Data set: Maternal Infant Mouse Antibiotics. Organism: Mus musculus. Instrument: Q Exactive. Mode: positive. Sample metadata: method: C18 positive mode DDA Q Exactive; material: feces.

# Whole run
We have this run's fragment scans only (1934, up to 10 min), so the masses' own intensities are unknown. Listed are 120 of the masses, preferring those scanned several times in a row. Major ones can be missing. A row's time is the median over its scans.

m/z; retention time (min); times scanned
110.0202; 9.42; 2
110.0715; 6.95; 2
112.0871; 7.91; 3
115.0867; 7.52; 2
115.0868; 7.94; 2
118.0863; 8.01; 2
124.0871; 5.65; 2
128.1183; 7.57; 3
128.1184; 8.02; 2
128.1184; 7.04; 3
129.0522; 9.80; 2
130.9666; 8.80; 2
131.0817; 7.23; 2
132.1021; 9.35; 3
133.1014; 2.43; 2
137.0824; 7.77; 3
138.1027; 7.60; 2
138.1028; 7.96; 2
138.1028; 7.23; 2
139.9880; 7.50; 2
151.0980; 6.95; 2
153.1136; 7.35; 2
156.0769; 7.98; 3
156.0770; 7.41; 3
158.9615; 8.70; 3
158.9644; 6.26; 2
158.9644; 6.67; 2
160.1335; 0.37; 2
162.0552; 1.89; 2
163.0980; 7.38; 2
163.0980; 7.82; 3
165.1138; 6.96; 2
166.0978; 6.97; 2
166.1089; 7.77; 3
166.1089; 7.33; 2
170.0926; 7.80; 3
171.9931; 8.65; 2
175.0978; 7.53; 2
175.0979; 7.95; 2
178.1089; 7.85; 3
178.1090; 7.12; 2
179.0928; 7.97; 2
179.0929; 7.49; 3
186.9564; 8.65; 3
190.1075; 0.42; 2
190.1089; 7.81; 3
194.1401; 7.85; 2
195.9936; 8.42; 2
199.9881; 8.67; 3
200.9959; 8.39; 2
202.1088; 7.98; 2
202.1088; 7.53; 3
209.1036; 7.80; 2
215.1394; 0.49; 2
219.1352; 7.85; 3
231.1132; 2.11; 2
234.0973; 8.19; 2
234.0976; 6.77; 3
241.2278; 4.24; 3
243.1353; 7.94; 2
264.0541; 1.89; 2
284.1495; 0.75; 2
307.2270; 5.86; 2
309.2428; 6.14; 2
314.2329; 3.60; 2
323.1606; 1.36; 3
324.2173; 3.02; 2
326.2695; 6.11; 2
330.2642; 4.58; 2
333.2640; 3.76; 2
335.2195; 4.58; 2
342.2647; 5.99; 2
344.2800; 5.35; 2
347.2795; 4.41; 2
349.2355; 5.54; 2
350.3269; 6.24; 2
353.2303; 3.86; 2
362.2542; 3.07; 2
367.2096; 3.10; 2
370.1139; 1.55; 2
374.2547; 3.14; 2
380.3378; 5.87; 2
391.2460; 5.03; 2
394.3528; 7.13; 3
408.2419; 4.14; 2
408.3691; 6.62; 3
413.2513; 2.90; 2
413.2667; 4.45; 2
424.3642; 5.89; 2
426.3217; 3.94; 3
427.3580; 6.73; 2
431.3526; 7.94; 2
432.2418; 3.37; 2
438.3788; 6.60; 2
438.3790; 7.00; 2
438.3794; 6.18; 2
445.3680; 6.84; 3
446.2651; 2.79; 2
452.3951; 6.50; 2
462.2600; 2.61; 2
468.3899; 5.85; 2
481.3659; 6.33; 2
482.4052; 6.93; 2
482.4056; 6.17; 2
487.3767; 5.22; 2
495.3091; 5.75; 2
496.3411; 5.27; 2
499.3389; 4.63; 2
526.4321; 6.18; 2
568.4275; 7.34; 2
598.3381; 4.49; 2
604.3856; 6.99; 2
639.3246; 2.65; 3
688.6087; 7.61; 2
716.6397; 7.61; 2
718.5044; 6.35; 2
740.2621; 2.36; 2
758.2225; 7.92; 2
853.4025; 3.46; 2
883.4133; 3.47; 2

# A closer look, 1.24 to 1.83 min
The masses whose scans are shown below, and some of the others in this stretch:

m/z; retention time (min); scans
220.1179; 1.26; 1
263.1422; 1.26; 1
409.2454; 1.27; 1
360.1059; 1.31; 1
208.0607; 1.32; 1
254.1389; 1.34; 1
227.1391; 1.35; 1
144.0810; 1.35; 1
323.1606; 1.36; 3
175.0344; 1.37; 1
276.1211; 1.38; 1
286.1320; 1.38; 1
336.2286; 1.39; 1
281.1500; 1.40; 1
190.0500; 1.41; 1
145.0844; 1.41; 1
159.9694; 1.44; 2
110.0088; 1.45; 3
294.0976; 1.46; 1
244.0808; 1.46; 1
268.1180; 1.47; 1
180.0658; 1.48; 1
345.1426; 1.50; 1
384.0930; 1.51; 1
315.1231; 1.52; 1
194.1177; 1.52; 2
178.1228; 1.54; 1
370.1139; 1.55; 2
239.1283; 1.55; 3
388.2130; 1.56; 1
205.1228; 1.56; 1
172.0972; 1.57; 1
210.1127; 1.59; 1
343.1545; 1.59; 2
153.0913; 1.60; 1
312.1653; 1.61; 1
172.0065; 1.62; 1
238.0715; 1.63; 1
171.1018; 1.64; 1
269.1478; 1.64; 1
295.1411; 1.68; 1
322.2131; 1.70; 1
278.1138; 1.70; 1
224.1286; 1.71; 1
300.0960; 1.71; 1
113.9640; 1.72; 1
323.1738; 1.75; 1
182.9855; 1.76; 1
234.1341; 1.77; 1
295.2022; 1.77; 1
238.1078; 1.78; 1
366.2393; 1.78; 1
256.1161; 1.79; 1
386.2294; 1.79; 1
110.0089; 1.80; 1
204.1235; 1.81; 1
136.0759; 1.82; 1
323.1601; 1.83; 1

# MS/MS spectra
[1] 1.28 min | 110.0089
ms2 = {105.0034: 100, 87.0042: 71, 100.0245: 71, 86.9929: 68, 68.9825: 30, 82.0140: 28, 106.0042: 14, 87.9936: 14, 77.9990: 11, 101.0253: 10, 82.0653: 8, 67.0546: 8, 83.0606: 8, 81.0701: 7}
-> Likely magnesium adduct ion: MgC3H4NO2+.

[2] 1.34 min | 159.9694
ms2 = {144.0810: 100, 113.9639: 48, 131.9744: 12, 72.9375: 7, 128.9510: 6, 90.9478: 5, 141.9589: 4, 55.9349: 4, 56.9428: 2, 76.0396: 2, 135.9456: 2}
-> Reads as inorganic or metal-containing ion.

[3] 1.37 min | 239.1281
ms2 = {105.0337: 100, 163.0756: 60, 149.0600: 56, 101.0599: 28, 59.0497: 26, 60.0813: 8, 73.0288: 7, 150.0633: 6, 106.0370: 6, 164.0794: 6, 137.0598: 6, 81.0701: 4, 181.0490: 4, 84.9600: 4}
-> Ion C13H19O4+, likely [M+H]+ of C13H18O4; structure open.

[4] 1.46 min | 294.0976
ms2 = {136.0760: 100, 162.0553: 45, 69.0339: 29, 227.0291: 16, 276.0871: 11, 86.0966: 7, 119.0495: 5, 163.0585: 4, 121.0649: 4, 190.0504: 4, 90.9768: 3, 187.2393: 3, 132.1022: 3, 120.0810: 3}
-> Ion C14H16NO6+, likely [M+H]+ of C14H15NO6; structure open.

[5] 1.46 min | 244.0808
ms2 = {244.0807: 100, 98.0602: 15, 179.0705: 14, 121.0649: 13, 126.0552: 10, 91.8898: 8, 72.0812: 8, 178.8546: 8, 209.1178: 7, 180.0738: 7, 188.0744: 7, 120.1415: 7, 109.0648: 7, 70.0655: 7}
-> Ion formula C9H11N5NaO2+; adduct and structure open. This ion alone may not settle the call.

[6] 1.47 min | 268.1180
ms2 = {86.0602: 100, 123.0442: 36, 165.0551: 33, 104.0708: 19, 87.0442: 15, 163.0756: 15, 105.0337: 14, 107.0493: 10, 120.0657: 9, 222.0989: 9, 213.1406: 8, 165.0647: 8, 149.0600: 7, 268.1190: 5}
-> Ion C13H18NO5+, likely [M+H]+ of C13H17NO5; structure open. Class: Carboxylic acids and derivatives.
Ranked candidates for C13H17NO5 [M+H]+: 22% O=C(O)CCCNC(=O)CCc1ccc(O)c(O)c1 (in silico); 78% none of these

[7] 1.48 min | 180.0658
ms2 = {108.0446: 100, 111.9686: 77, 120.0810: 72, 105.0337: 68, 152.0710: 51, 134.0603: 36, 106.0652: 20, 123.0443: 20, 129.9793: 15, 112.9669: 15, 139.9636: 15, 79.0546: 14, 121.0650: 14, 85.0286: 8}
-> Ion formula C9H10NO3+; adduct and structure open.

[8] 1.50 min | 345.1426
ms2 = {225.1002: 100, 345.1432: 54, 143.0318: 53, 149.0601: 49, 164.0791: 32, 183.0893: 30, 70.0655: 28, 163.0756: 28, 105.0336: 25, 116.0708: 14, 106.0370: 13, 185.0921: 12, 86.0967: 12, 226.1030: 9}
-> Ion C16H22N2NaO5+, likely [M+Na]+ of C16H22N2O5; structure open. This ion alone may not settle the call.

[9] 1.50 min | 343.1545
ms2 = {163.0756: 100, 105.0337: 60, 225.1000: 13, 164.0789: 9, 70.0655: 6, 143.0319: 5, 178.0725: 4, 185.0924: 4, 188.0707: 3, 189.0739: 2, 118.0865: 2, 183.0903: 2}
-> [M+H]+ of C20H22O5; probably Di(propylene glycol) dibenzoate, CC(COCC(C)OC(=O)c1ccccc1)OC(=O)c1ccccc1 or a near isomer. This scan alone may not settle the call.
Ranked candidates for C20H22O5 [M+H]+: 43% Di(propylene glycol) dibenzoate, CC(COCC(C)OC(=O)c1ccccc1)OC(=O)c1ccccc1; 14% 2-(2-benzoyloxypropoxy)propyl benzoate, CC(COC(=O)c1ccccc1)OCC(C)OC(=O)c1ccccc1; 7% 3-(3-benzoyloxypropoxy)propyl benzoate, O=C(OCCCOCCCOC(=O)c1ccccc1)c1ccccc1; 4% 2-(1-benzoyloxypropan-2-yloxy)propyl benzoate, CC(COC(=O)c1ccccc1)OC(C)COC(=O)c1ccccc1; 32% none of these

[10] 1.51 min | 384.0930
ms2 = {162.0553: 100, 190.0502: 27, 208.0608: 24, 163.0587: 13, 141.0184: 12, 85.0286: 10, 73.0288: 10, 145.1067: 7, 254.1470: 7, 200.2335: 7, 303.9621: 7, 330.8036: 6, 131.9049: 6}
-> Ion formula C16H18NO10+; adduct and structure open. Class: Organooxygen compounds.

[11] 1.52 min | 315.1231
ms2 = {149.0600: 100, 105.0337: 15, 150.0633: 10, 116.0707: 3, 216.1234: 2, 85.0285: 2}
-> [M+H]+ of C18H18O5, probably Diethylene glycol dibenzoate, O=C(OCCOCCOC(=O)c1ccccc1)c1ccccc1.
Ranked candidates for C18H18O5 [M+H]+: 84% Diethylene glycol dibenzoate, O=C(OCCOCCOC(=O)c1ccccc1)c1ccccc1; 16% none of these

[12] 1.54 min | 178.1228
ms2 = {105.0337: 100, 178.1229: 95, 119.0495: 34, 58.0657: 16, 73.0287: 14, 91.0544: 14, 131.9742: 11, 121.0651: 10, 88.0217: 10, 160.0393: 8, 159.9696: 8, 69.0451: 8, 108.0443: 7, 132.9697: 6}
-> Precursor loses C3H9N to 119.0495. Best ion formula, uncertain: C11H16NO+.
Ranked candidates for C11H16NO [M]+: 10% trimethyl(phenacyl)azanium, C[N+](C)(C)CC(=O)c1ccccc1; 90% none of these

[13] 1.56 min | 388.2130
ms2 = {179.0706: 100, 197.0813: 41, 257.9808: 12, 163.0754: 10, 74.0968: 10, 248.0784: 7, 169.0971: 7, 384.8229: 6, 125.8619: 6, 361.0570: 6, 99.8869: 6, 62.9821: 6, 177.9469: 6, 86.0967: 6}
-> Best ion formula, uncertain: C22H30NO5+. This scan alone may not settle the call.

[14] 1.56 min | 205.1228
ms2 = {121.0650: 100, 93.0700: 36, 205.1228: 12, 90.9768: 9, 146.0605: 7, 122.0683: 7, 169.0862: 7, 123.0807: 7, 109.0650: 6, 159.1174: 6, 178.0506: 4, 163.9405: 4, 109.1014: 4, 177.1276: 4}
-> Ion formula C13H17O2+; adduct and structure open.

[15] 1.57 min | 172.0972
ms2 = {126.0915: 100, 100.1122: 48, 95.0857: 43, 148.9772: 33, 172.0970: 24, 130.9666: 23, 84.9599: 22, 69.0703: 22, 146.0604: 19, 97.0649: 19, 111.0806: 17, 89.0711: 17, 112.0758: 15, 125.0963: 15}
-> Ion formula C8H14NO3+; adduct and structure open.

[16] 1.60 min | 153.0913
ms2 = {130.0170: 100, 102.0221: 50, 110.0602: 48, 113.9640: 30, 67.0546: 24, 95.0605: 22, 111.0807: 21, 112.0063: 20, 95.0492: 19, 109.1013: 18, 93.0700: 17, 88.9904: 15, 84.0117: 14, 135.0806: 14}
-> Precursor loses H2O to 135.0806, C2H2O to 111.0807, CO2 to 109.1013, C2H4O2 to 93.0700. Ion C9H13O2+, likely [M+H]+ of C9H12O2; structure open. Some main peaks are unassigned, so the spectrum may be mixed.

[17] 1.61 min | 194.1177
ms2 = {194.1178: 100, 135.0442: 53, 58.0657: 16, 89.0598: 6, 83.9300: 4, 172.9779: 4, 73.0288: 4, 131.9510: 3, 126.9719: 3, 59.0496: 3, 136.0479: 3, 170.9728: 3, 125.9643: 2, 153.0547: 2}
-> Precursor loses C3H9N to 135.0442. Best ion formula, uncertain: C11H16NO2+.
Ranked candidates for C11H16NO2 [M]+: 37% (3-carboxyphenyl)methyl-trimethylazanium, C[N+](C)(C)Cc1cccc(C(=O)O)c1; 5% (4-carboxyphenyl)methyl-trimethylazanium, C[N+](C)(C)Cc1ccc(C(=O)O)cc1; 58% none of these

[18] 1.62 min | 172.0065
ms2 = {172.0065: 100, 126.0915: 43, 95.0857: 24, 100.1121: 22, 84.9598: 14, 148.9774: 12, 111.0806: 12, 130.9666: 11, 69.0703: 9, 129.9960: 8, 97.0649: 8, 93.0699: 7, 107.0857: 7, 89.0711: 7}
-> Precursor loses C2H2O to 129.9960. Formula: undetermined. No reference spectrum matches.

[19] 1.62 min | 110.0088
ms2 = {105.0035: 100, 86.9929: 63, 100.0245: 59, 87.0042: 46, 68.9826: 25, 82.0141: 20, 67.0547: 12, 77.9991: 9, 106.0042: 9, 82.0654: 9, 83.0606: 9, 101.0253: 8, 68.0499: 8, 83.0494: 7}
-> Likely magnesium adduct ion: MgC3H4NO2+.

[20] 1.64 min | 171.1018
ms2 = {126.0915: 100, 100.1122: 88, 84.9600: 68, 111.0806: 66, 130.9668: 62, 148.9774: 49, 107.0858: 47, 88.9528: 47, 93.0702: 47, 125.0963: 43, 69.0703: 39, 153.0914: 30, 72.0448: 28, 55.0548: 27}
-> Precursor loses H2O to 153.0914, CH2O2 to 125.0963, C2H4O2 to 111.0806, CH2O2 + H2O to 107.0858. Ion C9H15O3+, likely [M+H]+ of C9H14O3; structure open.

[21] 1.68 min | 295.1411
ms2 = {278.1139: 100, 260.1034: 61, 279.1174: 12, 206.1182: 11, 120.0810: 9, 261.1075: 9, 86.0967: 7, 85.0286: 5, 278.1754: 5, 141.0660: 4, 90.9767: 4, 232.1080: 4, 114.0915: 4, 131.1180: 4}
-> Precursor loses NH3 to 278.1139, H2O + NH3 to 260.1034. Ion C13H19N4O4+, likely [M+NH4]+ of C13H15N3O4; structure open. This scan alone may not settle the call.

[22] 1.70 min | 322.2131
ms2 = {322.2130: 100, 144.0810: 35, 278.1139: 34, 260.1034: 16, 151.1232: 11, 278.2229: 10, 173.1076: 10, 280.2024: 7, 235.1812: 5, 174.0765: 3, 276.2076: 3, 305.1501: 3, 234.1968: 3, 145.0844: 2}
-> Precursor loses C2H2O to 280.2024, CO2 to 278.2229. Best ion formula, uncertain: C17H28N3O3+. This scan alone may not settle the call.
Ranked candidates for C17H27N3O3 [M+H]+: 12% CC(=O)NC(CCCCNCCCCc1cccnc1)C(=O)O (in silico); 88% none of these

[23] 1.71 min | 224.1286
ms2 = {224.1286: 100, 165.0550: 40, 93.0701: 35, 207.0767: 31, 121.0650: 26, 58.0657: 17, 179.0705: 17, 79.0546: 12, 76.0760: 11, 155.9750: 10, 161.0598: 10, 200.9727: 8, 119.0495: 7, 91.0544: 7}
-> Precursor loses C2H7N to 179.0705, C3H9N to 165.0550. Ion formula C12H18NO3+; adduct and structure open. This scan alone may not settle the call.

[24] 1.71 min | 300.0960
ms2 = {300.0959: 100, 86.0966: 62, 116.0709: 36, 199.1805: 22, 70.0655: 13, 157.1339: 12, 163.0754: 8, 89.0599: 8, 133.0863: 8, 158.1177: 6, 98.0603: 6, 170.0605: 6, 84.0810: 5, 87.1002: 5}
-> Comes out with scan 21, and together they fit one molecule, C13H15N3O4, as [M+NH4]+ there and [M+Na]+ here. The ion is then C13H15N3NaO4+.

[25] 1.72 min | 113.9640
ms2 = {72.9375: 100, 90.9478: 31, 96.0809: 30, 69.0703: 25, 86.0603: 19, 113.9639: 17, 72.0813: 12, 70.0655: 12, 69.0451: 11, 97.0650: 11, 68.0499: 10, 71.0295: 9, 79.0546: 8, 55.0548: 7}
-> Likely iron adduct ion: FeC2H4NO+.

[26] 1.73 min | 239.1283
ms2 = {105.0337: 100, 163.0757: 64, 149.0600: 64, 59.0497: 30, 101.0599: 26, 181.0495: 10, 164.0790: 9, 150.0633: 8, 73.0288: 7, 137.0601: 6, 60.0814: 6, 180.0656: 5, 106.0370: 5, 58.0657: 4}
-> Ion C13H19O4+, likely [M+H]+ of C13H18O4; structure open.

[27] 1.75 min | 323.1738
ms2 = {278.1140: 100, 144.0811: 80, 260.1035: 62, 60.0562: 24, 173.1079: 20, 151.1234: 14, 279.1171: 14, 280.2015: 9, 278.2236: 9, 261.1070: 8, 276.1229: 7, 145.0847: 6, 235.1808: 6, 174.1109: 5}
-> Small ions: 173.1079 C11H13N2+, 151.1234 C9H15N2+, 144.0811 C10H10N+. Formula: undetermined. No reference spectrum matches.

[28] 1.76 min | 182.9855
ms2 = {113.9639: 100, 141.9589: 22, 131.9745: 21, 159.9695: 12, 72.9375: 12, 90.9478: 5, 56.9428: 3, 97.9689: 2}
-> Reads as inorganic or metal-containing ion.

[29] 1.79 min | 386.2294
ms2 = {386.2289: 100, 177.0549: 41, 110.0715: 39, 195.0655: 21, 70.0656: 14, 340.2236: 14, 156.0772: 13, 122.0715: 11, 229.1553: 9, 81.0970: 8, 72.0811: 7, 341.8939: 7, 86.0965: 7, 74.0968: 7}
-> Precursor loses CH2O2 to 340.2236. Best ion formula, uncertain: C18H32N3O6+. Class: Carboxylic acids and derivatives. This scan alone may not settle the call.

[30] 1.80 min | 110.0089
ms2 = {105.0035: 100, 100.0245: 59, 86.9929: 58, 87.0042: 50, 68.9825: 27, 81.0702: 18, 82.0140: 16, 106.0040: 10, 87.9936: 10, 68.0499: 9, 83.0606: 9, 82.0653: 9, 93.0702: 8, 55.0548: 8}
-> Likely magnesium adduct ion: MgC3H4NO2+.

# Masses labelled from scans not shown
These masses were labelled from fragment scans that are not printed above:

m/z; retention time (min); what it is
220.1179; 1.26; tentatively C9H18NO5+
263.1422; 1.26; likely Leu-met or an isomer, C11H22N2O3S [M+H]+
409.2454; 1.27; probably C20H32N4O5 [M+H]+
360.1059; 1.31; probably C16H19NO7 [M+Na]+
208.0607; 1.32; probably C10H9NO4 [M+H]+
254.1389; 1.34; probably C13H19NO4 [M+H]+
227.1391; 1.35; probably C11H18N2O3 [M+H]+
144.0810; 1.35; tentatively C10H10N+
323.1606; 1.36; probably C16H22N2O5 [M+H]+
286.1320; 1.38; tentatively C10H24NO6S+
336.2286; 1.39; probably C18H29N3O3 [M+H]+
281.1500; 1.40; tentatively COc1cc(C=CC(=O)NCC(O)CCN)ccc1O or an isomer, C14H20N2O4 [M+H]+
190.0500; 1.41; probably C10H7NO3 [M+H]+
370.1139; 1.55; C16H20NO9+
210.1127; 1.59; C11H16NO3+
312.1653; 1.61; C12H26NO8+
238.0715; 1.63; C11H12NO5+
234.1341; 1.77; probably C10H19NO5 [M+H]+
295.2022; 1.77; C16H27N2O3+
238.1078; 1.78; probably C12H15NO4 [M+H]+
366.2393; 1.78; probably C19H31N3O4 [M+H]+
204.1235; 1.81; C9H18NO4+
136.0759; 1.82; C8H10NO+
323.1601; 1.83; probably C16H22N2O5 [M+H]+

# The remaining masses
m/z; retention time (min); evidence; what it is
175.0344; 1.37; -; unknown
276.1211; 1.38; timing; probably [M+Na]+ of the molecule that gives 254.1389 (C13H19NO4)
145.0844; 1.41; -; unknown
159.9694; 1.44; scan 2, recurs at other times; probably an inorganic or metal-containing ion (perhaps background, or a peak's tail)
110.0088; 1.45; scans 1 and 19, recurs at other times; probably a magnesium adduct ion (perhaps background, or a peak's tail)
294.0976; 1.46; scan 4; probably C14H15NO6 [M+H]+
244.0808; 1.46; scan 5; probably C9H11N5NaO2+
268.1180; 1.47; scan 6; probably C13H17NO5 [M+H]+
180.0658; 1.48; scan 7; C9H10NO3+
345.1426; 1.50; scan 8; probably C16H22N2O5 [M+Na]+
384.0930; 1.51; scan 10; C16H18NO10+
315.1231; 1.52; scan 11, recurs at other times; likely Diethylene glycol dibenzoate, C18H18O5 [M+H]+, usually a lab contaminant (perhaps background, or a peak's tail)
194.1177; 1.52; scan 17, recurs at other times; tentatively C11H16NO2+ (perhaps background, or a peak's tail)
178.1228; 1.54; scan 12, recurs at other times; tentatively C11H16NO+ (perhaps background, or a peak's tail)
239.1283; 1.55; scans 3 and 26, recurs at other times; probably C13H18O4 [M+H]+ (perhaps background, or a peak's tail)
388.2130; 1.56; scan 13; tentatively C22H30NO5+
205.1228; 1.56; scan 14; C13H17O2+
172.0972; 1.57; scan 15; C8H14NO3+
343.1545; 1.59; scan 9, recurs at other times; likely Di(propylene glycol) dibenzoate or an isomer, C20H22O5 [M+H]+, usually a lab contaminant (perhaps background, or a peak's tail)
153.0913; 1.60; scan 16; probably C9H12O2 [M+H]+ (the spectrum may be mixed)
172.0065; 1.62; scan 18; unknown
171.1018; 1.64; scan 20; probably C9H14O3 [M+H]+
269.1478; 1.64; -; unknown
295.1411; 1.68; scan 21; probably C13H15N3O4 [M+NH4]+
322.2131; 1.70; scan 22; tentatively C17H28N3O3+
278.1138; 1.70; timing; probably [M+H]+ of the molecule that gives 295.1411 (C13H15N3O4)
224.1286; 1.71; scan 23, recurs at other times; probably C12H18NO3+ (perhaps background, or a peak's tail)
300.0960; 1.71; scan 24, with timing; probably [M+Na]+ of the molecule that gives 295.1411 (C13H15N3O4)
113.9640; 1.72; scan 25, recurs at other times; probably an iron adduct ion (perhaps background, or a peak's tail)
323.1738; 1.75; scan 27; unknown
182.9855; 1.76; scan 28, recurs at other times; probably an inorganic or metal-containing ion (perhaps background, or a peak's tail)
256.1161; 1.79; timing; probably [M+Na]+ of the molecule that gives 234.1341 (C10H19NO5)
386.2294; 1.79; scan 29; tentatively C18H32N3O6+
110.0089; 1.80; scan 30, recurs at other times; probably a magnesium adduct ion (perhaps background, or a peak's tail)

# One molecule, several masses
- At 1.34 min, 2 masses probably come from one molecule, C13H19NO4: 254.1389 [M+H]+ and 276.1211 [M+Na]+.
- At 1.68 min, 3 masses probably come from one molecule, C13H15N3O4: 295.1411 [M+NH4]+, 278.1138 [M+H]+ and 300.0960 [M+Na]+.
- At 1.77 min, 2 masses probably come from one molecule, C10H19NO5: 234.1341 [M+H]+ and 256.1161 [M+Na]+.